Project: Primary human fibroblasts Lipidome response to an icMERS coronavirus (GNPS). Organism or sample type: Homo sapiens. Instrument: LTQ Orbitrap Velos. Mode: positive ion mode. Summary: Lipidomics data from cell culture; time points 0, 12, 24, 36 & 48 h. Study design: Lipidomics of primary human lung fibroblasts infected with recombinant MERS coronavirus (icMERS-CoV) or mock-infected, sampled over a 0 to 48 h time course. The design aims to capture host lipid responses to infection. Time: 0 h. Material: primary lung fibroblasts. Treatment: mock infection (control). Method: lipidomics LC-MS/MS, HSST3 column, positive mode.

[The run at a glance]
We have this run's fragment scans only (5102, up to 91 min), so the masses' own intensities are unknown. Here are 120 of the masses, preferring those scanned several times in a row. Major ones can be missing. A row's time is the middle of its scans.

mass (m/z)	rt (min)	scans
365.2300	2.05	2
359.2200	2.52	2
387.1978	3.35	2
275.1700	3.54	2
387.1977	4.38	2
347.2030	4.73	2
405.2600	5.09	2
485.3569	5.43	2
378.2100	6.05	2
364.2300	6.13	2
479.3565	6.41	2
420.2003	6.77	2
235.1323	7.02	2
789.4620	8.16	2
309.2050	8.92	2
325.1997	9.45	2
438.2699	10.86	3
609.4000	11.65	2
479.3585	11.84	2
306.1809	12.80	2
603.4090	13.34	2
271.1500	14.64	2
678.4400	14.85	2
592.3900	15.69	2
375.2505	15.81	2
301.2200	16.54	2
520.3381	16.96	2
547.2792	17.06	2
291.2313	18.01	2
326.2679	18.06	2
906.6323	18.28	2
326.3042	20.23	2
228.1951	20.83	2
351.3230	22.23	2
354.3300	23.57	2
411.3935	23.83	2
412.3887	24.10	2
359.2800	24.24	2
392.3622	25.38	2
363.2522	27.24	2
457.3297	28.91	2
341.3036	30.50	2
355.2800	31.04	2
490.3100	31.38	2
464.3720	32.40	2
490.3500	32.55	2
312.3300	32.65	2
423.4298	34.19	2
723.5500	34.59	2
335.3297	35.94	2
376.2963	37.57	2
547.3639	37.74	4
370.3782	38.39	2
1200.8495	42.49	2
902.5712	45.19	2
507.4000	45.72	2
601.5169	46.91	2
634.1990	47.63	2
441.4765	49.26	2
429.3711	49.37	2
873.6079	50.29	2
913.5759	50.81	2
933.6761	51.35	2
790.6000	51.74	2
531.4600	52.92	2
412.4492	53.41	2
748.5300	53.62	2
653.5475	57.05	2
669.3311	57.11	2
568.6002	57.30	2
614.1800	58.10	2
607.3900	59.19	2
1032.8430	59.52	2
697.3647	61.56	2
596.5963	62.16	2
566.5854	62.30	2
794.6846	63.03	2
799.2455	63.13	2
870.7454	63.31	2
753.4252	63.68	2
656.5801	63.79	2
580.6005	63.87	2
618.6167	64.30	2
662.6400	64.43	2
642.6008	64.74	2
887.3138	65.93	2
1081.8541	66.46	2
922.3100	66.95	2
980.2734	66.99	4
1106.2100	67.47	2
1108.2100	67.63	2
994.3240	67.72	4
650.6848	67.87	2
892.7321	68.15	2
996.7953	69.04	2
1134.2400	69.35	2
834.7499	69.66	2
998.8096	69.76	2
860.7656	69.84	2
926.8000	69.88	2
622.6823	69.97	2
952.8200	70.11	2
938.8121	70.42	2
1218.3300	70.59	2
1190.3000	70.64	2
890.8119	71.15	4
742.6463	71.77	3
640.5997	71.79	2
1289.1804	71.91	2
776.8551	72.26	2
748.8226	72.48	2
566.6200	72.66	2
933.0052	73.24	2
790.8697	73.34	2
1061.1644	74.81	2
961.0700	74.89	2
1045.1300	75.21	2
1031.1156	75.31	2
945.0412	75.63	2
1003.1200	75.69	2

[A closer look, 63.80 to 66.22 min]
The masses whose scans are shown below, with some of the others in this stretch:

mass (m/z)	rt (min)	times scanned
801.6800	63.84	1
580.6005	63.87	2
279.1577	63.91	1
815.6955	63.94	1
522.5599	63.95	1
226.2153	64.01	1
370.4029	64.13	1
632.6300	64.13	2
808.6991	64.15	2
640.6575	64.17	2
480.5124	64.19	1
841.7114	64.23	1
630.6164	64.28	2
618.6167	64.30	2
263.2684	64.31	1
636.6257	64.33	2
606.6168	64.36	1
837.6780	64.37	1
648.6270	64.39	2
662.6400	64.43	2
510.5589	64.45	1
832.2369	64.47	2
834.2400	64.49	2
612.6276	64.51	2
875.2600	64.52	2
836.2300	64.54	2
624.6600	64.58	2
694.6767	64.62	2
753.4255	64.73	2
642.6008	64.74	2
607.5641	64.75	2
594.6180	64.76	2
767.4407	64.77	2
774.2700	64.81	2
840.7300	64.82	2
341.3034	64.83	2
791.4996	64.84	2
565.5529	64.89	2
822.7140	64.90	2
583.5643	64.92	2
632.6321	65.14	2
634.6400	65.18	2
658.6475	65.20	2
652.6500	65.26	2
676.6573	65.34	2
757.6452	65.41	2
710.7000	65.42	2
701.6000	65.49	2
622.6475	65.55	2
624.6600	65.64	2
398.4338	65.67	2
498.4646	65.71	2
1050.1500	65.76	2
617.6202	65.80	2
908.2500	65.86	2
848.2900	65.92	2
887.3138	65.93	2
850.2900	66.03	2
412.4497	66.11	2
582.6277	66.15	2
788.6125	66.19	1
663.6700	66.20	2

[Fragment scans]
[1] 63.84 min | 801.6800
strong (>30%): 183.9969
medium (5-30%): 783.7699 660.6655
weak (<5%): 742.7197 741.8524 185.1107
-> Tentative composition C46H94N2O6P+. Some main peaks are unassigned, so the spectrum may be mixed.

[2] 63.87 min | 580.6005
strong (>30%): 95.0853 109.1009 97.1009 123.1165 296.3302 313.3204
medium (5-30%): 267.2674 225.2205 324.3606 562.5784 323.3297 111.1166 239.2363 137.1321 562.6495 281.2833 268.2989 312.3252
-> Tentative composition C38H78NO2+. A better scan would help confirm this.

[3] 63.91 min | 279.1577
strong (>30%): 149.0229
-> [M+H]+ of C16H22O4; a weak lead is Dibutyl phthalate, CCCCOC(=O)c1ccccc1C(=O)OCCCC or something close to it.

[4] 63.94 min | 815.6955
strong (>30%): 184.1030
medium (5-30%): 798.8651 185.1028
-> Tentative composition C47H96N2O6P+. A better scan would help confirm this.

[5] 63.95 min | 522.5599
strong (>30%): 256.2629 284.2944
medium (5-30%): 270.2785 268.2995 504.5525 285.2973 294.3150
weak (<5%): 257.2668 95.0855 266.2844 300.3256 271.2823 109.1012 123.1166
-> Fragments: 294.3150 C20H40N+, 284.2944 C18H38NO+, 270.2785 C17H36NO+, 268.2995 C18H38N+, 256.2629 C16H34NO+. [M+H]+ of C35H71NO; a weak lead is N-heptadecyloctadecanamide, CCCCCCCCCCCCCCCCCNC(=O)CCCCCCCCCCCCCCCCC or something close to it.
Possible structures for C35H71NO [M+H]+ (probability): N-heptadecyloctadecanamide, CCCCCCCCCCCCCCCCCNC(=O)CCCCCCCCCCCCCCCCC, p=0.23; CCCCCCCCCCCCCCCCCCCNC(=O)CCCCCCCCCCCCCCC (in silico), p=0.13; N-octadecylheptadecanamide, CCCCCCCCCCCCCCCCCCNC(=O)CCCCCCCCCCCCCCCC, p=0.03; something else, p=0.61

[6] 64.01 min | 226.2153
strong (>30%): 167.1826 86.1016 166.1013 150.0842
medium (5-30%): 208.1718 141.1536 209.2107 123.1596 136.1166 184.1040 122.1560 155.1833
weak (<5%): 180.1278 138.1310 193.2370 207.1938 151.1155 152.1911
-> Tentative composition C14H28NO+. A better scan would help confirm this. Some main peaks are unassigned, so the spectrum may be mixed.

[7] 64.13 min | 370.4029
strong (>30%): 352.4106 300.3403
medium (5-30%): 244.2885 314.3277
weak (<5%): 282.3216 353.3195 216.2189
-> Ion formula C24H52NO+; adduct and structure open. A better scan would help confirm this.

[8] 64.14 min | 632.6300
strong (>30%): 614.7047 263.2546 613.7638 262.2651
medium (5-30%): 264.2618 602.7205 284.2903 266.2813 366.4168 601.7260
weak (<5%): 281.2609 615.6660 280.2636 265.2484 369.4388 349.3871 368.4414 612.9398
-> Ion formula C42H82NO2+; adduct and structure open. A better scan would help confirm this.

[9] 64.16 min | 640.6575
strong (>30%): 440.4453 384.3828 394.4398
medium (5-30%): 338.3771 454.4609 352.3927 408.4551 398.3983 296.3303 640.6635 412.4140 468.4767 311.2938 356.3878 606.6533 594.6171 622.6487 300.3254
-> Peaks explained: 440.4453 C28H58NO2+, 394.4398 C27H56N+, 384.3828 C24H50NO2+, 338.3771 C23H48N+. Tentative composition C41H86NO3+.

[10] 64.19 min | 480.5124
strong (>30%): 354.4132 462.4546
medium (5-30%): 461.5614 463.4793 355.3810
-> Tentative composition C32H66NO+.

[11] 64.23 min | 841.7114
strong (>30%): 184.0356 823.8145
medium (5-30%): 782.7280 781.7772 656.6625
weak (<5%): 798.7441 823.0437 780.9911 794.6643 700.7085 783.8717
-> Ion C49H98N2O6P+, likely [M+H]+ of C49H97N2O6P; structure open. A better scan would help confirm this.

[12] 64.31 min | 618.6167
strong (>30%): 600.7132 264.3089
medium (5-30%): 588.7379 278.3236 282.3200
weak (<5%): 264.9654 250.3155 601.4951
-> Ion formula C41H80NO2+; adduct and structure open. A better scan would help confirm this. Some main peaks are unassigned, so the spectrum may be mixed.

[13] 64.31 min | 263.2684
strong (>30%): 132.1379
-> Tentative composition C14H35N2O2+.

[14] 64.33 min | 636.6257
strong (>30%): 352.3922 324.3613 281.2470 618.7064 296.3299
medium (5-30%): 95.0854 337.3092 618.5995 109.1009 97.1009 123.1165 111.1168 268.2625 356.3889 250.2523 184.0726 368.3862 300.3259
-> Assigned ions: 352.3922 C24H50N+, 337.3092 C22H41O2+, 324.3613 C22H46N+, 296.3299 C20H42N+, 281.2470 C18H33O2+, 95.0854 C7H11+. Likely the lipid Cer 41:1;O2 (C41H81NO3, [M+H]+).

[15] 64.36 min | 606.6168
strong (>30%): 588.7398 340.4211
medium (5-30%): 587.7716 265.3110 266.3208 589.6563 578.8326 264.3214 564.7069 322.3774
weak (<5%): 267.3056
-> Ion formula C40H80NO2+; adduct and structure open. A better scan would help confirm this.

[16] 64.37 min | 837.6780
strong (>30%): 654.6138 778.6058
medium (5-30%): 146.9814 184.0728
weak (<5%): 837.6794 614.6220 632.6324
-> Mass differences fit C3H9N to 778.6058. Likely the lipid SM 42:1;O2 (C47H95N2O6P, [M+Na]+).

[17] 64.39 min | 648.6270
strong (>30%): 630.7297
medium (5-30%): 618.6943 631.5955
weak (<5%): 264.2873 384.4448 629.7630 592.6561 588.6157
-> Likely inorganic or metal-containing ion.

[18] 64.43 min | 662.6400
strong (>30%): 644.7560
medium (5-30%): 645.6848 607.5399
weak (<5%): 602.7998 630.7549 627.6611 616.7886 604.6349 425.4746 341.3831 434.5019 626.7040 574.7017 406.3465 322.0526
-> Ion formula C43H84NO3+; adduct and structure open. A better scan would help confirm this. Some main peaks are unassigned, so the spectrum may be mixed.

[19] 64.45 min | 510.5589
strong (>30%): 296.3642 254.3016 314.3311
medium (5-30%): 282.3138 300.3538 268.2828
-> Ion formula C34H72NO+; adduct and structure open. A better scan would help confirm this.

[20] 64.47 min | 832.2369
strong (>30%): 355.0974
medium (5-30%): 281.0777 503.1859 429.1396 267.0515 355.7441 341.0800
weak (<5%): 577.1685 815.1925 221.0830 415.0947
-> Likely siloxane background ion. A better scan would help confirm this.

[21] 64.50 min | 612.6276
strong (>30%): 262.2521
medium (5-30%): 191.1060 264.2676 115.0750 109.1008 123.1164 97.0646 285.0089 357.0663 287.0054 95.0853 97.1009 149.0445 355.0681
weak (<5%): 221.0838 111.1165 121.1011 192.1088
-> By mass alone: 123.1164 C9H15+, 109.1008 C8H13+, 97.1009 C7H13+, 95.0853 C7H11+. Formula candidates: C39H82NO3+, score 0.34. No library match.

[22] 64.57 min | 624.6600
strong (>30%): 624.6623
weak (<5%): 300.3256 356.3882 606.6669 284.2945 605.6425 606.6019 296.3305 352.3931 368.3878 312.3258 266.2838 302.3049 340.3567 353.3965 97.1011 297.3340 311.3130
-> Likely inorganic or metal-containing ion. A better scan would help confirm this.

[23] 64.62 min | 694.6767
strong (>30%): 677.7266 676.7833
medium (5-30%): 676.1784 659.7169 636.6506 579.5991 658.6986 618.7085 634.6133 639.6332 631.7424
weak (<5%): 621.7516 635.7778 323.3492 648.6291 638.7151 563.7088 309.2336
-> Likely inorganic or metal-containing ion.

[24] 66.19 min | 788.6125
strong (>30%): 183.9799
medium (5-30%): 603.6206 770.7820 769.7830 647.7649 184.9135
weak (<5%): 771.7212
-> Ion C44H87NO8P+, likely [M+H]+ of C44H86NO8P; structure open. A better scan would help confirm this.

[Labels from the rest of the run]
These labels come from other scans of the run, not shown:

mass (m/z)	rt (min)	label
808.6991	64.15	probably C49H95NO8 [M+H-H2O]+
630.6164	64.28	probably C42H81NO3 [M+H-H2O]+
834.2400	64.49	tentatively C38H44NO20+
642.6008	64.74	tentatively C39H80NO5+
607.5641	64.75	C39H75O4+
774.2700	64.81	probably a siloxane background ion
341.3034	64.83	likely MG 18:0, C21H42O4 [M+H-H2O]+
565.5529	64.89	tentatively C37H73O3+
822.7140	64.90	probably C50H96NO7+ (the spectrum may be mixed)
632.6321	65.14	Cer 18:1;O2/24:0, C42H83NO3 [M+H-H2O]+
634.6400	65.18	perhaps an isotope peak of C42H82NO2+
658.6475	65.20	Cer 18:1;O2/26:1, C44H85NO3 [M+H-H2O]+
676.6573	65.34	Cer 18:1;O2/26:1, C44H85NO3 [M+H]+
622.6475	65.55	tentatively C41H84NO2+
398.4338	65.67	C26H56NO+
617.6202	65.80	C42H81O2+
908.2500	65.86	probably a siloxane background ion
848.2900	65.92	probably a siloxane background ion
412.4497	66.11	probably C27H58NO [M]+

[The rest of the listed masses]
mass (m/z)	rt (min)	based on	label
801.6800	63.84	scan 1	tentatively C46H94N2O6P+ (the spectrum may be mixed)
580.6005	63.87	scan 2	tentatively C38H78NO2+
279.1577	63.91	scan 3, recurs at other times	tentatively Dibutyl phthalate or an isomer, C16H22O4 [M+H]+, usually a lab contaminant (perhaps background, or a peak's tail)
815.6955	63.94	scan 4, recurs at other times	tentatively C47H96N2O6P+ (perhaps background, or a peak's tail)
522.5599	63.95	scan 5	tentatively N-heptadecyloctadecanamide or an isomer, C35H71NO [M+H]+, usually a lab contaminant
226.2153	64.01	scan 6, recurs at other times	tentatively C14H28NO+ (the spectrum may be mixed) (perhaps background, or a peak's tail)
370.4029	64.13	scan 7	probably C24H52NO+
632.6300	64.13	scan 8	probably C42H82NO2+
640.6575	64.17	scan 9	tentatively C41H86NO3+
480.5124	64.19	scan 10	tentatively C32H66NO+
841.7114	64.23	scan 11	probably C49H97N2O6P [M+H]+
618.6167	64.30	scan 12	probably C41H80NO2+ (the spectrum may be mixed)
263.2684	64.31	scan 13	tentatively C14H35N2O2+
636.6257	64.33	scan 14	likely Cer 41:1;O2, C41H81NO3 [M+H]+
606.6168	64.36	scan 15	probably C40H80NO2+
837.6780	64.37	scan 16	likely SM 42:1;O2, C47H95N2O6P [M+Na]+
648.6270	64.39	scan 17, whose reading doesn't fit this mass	unlabelled
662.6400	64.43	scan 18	probably C43H84NO3+ (the spectrum may be mixed)
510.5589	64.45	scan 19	probably C34H72NO+
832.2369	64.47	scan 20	probably a siloxane background ion
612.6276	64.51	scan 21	unlabelled
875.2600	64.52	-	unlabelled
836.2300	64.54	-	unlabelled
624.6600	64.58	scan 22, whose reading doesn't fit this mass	unlabelled
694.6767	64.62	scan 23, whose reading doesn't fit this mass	unlabelled
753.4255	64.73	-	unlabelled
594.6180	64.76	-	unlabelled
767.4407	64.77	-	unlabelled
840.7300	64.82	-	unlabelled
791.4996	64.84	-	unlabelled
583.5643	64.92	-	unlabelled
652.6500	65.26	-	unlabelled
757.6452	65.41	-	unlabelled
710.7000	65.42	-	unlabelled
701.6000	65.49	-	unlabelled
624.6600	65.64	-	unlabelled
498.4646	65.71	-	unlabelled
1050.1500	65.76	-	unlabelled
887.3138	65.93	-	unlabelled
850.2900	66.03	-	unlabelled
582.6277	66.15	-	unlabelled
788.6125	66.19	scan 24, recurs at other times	probably C44H86NO8P [M+H]+ (perhaps background, or a peak's tail)
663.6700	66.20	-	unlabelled